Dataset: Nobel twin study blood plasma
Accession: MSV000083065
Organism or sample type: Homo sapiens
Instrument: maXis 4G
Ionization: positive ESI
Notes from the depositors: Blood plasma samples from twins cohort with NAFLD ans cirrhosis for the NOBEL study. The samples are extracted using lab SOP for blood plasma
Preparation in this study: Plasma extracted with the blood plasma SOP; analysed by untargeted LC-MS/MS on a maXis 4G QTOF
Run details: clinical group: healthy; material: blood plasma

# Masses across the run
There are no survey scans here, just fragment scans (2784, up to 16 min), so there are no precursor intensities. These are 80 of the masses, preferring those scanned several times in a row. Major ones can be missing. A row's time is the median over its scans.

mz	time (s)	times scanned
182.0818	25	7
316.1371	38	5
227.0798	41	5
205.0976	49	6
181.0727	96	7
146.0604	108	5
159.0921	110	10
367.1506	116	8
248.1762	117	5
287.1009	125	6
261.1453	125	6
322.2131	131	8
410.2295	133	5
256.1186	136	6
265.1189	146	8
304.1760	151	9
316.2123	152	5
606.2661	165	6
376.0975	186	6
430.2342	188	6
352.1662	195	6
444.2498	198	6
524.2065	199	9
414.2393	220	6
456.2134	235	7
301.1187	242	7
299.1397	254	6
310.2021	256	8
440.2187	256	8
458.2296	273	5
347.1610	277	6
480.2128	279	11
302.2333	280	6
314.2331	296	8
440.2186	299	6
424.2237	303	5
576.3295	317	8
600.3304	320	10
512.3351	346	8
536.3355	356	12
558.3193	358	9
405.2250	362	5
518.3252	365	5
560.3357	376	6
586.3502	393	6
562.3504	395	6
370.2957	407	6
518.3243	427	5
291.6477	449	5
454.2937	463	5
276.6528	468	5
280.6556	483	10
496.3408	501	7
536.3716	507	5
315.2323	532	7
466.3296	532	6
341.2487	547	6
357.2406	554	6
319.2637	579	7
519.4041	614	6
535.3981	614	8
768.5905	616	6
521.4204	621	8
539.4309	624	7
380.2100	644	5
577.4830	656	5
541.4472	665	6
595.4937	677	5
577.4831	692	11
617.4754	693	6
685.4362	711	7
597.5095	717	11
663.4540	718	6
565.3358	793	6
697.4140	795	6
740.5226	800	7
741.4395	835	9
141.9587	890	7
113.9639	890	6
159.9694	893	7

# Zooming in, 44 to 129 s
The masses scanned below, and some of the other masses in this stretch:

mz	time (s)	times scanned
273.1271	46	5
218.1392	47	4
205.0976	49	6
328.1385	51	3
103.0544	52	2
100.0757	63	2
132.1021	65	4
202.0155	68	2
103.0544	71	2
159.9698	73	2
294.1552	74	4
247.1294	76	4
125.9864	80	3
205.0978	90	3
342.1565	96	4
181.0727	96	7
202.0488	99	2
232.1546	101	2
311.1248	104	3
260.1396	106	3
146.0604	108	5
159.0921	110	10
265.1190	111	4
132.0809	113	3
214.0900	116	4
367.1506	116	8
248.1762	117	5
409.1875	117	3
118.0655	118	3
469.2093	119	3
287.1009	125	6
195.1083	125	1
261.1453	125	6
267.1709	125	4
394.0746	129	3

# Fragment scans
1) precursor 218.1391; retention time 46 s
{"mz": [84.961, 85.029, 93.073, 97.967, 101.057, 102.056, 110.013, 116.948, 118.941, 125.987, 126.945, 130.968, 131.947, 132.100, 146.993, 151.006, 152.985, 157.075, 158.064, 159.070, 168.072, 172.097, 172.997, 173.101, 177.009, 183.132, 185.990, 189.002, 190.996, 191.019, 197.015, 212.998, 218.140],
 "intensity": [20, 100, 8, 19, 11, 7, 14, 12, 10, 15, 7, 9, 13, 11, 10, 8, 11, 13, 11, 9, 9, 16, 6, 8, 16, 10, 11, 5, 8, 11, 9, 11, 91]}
Ion formula C10H20NO4+; adduct and structure open.

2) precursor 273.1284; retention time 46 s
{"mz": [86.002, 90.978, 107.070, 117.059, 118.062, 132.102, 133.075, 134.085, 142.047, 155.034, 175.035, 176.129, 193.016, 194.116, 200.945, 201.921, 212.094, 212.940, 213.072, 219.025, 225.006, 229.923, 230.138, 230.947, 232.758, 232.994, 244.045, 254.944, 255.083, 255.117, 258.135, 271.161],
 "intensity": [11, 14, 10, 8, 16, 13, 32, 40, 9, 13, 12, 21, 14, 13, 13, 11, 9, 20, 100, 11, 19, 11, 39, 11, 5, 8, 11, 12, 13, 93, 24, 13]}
Precursor loses H2O to 255.117. Fragments with one fitting formula: 132.102 C6H14NO2+.

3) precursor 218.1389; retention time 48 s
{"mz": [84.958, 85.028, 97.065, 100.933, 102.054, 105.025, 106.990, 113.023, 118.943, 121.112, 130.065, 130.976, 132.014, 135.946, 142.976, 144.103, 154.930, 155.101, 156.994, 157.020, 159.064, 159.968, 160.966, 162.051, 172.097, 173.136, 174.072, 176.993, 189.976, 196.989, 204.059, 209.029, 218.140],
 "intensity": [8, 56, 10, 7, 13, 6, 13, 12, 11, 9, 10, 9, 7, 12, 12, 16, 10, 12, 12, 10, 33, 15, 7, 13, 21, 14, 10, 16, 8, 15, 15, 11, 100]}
Best ion formula, uncertain: C10H20NO4+.

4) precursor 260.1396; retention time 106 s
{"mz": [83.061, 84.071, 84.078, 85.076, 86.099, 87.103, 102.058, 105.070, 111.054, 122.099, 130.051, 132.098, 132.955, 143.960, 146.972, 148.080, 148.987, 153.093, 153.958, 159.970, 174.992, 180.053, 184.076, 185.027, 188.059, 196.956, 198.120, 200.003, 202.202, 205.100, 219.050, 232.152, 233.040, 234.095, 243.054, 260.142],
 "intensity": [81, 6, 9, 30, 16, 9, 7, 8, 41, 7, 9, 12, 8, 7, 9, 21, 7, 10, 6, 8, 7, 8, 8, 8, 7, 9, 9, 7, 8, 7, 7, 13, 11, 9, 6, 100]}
Fragments with one fitting formula: 105.070 C8H9+, 85.076 C4H9N2+.

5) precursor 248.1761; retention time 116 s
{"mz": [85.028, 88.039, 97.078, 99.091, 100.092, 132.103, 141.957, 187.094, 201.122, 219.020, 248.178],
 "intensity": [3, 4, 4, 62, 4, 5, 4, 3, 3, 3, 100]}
Fragments with one fitting formula: 99.091 C5H11N2+.

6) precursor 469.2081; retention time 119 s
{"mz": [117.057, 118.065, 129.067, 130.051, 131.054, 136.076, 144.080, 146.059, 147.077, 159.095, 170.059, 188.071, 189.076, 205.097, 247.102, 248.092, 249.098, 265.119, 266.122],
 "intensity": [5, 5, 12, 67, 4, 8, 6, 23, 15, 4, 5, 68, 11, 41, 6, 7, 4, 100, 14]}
Best ion formula, uncertain: C24H29N4O6+. Likely class: Carboxylic acids and derivatives.
Fragment ions:
  m/z 265.119 C13H17N2O4+
  m/z 249.098 C11H13N4O3+
  m/z 248.092 C13H14NO4+
  m/z 205.097 C11H13N2O2+
  m/z 188.071 C11H10NO2+
  m/z 170.059 C11H8NO+
  m/z 147.077 C5H11N2O3+
  m/z 146.059 C7H6N4+•
  m/z 136.076 C8H10NO+
  m/z 130.051 C5H8NO3+
  m/z 118.065 C8H8N+

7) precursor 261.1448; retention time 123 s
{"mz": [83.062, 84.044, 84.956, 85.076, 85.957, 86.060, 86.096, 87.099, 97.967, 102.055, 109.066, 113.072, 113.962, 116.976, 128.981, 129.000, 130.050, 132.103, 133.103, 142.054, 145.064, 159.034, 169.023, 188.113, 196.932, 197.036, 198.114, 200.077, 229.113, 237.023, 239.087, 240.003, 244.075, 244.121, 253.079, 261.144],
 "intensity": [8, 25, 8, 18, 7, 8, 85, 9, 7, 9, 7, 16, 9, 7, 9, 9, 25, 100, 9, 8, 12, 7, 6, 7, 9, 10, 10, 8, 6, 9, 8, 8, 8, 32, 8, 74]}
[M+H]+ of C11H20N2O5; a weak lead is gamma-Glutamylleucine, CC(C)CC(NC(=O)CCC(N)C(=O)O)C(=O)O or something close to it. Likely class: Carboxylic acids and derivatives.
Fragment ions:
  m/z 261.144 precursor
  m/z 198.114 C10H16NO3+ loss of CH5NO2
  m/z 145.064 C10H9O+
  m/z 132.103 C6H14NO2+
  m/z 130.050 C5H8NO3+
  m/z 113.072 C5H9N2O+
  m/z 109.066 C7H9O+
  m/z 102.055 C4H8NO2+
  m/z 86.096 C5H12N+
  m/z 86.060 C4H8NO+
  m/z 85.076 C4H9N2+
Ranked candidates for C11H20N2O5 [M+H]+:
  0.44 gamma-Glutamylleucine, CC(C)CC(NC(=O)CCC(N)C(=O)O)C(=O)O
  0.24 gamma-Glu-Ile, CCC(C)C(NC(=O)CCC(N)C(=O)O)C(=O)O
  0.04 Glu-Leu, CC(C)CC(NC(=O)C(N)CCC(=O)O)C(=O)O
  0.04 2-[[(4S)-4-amino-4-carboxybutanoyl]amino]hexanoic acid, CCCCC(NC(=O)CCC(N)C(=O)O)C(=O)O
  0.24 other

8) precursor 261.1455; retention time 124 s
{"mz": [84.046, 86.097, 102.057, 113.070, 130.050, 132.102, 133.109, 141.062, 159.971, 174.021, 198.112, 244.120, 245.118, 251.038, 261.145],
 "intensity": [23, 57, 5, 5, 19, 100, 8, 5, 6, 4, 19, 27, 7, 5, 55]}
[M+H]+ of C11H20N2O5; a weak lead is gamma-Glutamylleucine, CC(C)CC(NC(=O)CCC(N)C(=O)O)C(=O)O or something close to it. Likely class: Carboxylic acids and derivatives.
Fragment ions:
  m/z 261.145 precursor
  m/z 198.112 C10H16NO3+ loss of CH5NO2
  m/z 132.102 C6H14NO2+
  m/z 130.050 C5H8NO3+
  m/z 86.097 C5H12N+

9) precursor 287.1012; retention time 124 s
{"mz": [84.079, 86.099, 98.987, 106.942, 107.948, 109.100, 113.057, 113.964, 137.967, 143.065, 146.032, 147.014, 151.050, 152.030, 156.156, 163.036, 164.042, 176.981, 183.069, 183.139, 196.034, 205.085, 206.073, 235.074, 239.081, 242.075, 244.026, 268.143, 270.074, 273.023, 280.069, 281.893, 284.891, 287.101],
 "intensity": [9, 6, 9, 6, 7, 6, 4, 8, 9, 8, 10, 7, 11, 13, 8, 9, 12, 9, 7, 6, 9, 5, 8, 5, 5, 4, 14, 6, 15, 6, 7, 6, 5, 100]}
Best ion formula, uncertain: C13H16N2NaO4+. This ion alone may not settle the call.

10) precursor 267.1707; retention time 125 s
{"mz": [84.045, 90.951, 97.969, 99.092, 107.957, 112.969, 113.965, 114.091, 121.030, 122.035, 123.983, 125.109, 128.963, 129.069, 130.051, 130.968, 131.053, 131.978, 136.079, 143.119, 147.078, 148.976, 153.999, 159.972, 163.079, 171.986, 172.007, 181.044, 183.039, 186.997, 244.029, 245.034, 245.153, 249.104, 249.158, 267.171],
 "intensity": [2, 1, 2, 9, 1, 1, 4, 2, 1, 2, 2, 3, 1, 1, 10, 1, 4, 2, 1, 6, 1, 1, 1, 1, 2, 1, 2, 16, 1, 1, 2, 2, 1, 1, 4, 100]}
Ion C14H23N2O3+, likely [M+H]+ of C14H22N2O3; structure open.

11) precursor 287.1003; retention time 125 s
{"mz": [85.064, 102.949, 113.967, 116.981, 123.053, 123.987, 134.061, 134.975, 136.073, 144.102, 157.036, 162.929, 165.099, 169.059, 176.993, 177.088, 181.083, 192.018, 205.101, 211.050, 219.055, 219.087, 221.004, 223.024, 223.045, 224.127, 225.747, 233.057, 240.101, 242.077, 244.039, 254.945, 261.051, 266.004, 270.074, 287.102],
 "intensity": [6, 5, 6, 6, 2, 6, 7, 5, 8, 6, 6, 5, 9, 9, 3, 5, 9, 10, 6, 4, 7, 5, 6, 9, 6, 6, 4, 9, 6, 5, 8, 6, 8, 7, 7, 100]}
Precursor loses NH3 to 270.074. Fragments with one fitting formula: 144.102 C7H14NO2+.

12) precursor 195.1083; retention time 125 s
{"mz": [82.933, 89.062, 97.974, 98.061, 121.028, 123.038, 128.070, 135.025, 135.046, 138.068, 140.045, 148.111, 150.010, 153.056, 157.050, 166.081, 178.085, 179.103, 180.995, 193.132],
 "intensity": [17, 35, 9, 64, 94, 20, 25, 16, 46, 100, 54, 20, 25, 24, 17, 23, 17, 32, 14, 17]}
Possibly a dimer of the ion at 98.061.

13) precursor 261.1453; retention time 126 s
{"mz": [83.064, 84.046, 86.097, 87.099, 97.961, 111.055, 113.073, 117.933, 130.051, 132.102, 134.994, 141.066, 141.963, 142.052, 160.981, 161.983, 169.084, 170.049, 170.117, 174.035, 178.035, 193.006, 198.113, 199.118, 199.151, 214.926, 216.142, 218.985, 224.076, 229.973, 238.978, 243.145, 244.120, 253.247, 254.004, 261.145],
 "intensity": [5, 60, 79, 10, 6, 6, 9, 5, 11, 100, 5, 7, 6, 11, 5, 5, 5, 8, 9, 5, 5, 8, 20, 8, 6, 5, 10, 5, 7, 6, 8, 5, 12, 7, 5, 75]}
[M+H]+ of C11H20N2O5; a weak lead is gamma-Glutamylleucine, CC(C)CC(NC(=O)CCC(N)C(=O)O)C(=O)O or something close to it. Likely class: Carboxylic acids and derivatives.
Fragment ions:
  m/z 261.145 precursor
  m/z 198.113 C10H16NO3+ loss of CH5NO2
  m/z 141.066 C6H9N2O2+
  m/z 132.102 C6H14NO2+
  m/z 130.051 C5H8NO3+
  m/z 111.055 C5H7N2O+
  m/z 86.097 C5H12N+
Ranked candidates for C11H20N2O5 [M+H]+:
  0.45 gamma-Glutamylleucine, CC(C)CC(NC(=O)CCC(N)C(=O)O)C(=O)O
  0.20 gamma-Glu-Ile, CCC(C)C(NC(=O)CCC(N)C(=O)O)C(=O)O
  0.05 2-[[(4S)-4-amino-4-carboxybutanoyl]amino]hexanoic acid, CCCCC(NC(=O)CCC(N)C(=O)O)C(=O)O
  0.03 Glu-Leu, CC(C)CC(NC(=O)C(N)CCC(=O)O)C(=O)O
  0.27 other

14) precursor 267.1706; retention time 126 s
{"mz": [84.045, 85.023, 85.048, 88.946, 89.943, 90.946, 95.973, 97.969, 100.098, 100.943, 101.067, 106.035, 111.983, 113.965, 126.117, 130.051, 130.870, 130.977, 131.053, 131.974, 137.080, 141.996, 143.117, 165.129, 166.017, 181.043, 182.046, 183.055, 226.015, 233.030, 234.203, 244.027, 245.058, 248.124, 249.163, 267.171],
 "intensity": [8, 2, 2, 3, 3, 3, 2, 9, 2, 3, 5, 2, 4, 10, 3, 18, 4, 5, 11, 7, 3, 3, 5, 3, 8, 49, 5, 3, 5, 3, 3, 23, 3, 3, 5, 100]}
Best ion formula, uncertain: C14H23N2O3+.

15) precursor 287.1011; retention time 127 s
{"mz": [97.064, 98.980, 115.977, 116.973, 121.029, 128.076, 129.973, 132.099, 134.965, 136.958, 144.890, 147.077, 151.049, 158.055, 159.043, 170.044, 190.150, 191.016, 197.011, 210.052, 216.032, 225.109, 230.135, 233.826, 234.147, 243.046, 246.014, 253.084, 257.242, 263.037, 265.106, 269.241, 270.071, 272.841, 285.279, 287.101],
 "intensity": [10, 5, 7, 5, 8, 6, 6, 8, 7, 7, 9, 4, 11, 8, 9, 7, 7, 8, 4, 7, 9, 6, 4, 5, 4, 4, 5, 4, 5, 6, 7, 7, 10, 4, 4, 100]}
Ion formula C13H16N2NaO4+; adduct and structure open. This ion alone may not settle the call.

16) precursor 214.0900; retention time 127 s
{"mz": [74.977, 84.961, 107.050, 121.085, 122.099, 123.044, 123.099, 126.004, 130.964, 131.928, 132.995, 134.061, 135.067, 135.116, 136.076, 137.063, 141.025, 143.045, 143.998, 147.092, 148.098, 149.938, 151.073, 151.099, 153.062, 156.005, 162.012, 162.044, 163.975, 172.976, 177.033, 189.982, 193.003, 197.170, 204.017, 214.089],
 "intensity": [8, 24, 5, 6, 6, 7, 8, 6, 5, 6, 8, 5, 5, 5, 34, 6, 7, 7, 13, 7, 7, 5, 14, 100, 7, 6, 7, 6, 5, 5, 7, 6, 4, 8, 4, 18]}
Ion C10H16NO2S+, likely [M+H]+ of C10H15NO2S; structure open.
Fragment ions:
  m/z 214.089 precursor
  m/z 151.099 C9H13NO+•
  m/z 137.063 C5H13O2S+ loss of C5H3N
  m/z 136.076 C8H10NO+ loss of C2H6OS
  m/z 134.061 C8H8NO+
  m/z 123.044 C7H7O2+ loss of C3H9NS
  m/z 107.050 C7H7O+
Ranked candidates for C10H15NO2S [M+H]+:
  0.22 4-methoxy-3,5-dimethyl-2-(methylsulfinylmethyl)pyridine, COc1c(C)cnc(CS(C)=O)c1C
  0.78 other

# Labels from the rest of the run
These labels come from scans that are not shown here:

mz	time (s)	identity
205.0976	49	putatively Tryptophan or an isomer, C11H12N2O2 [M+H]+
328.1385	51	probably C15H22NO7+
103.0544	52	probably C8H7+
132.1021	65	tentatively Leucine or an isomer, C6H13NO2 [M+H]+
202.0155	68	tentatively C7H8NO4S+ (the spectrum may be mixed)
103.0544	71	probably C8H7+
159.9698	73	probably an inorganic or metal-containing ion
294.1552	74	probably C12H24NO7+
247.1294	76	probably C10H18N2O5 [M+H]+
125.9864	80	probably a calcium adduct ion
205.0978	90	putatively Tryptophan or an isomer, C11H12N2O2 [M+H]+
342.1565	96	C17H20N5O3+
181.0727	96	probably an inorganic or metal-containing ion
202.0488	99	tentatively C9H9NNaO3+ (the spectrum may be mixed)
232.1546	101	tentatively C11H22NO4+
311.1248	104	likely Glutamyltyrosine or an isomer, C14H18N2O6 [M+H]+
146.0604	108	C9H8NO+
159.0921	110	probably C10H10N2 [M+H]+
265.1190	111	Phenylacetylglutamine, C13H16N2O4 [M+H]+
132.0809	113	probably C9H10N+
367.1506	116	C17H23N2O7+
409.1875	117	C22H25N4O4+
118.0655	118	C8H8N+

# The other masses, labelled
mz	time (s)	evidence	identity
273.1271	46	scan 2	no label
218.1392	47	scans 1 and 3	probably C10H20NO4+
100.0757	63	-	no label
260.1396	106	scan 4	no label
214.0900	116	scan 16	probably C10H15NO2S [M+H]+
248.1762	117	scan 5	no label
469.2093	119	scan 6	tentatively C24H29N4O6+
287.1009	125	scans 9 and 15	tentatively C13H16N2NaO4+
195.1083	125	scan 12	no label
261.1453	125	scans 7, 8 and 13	tentatively gamma-Glutamylleucine or an isomer, C11H20N2O5 [M+H]+
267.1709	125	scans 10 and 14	probably C14H22N2O3 [M+H]+
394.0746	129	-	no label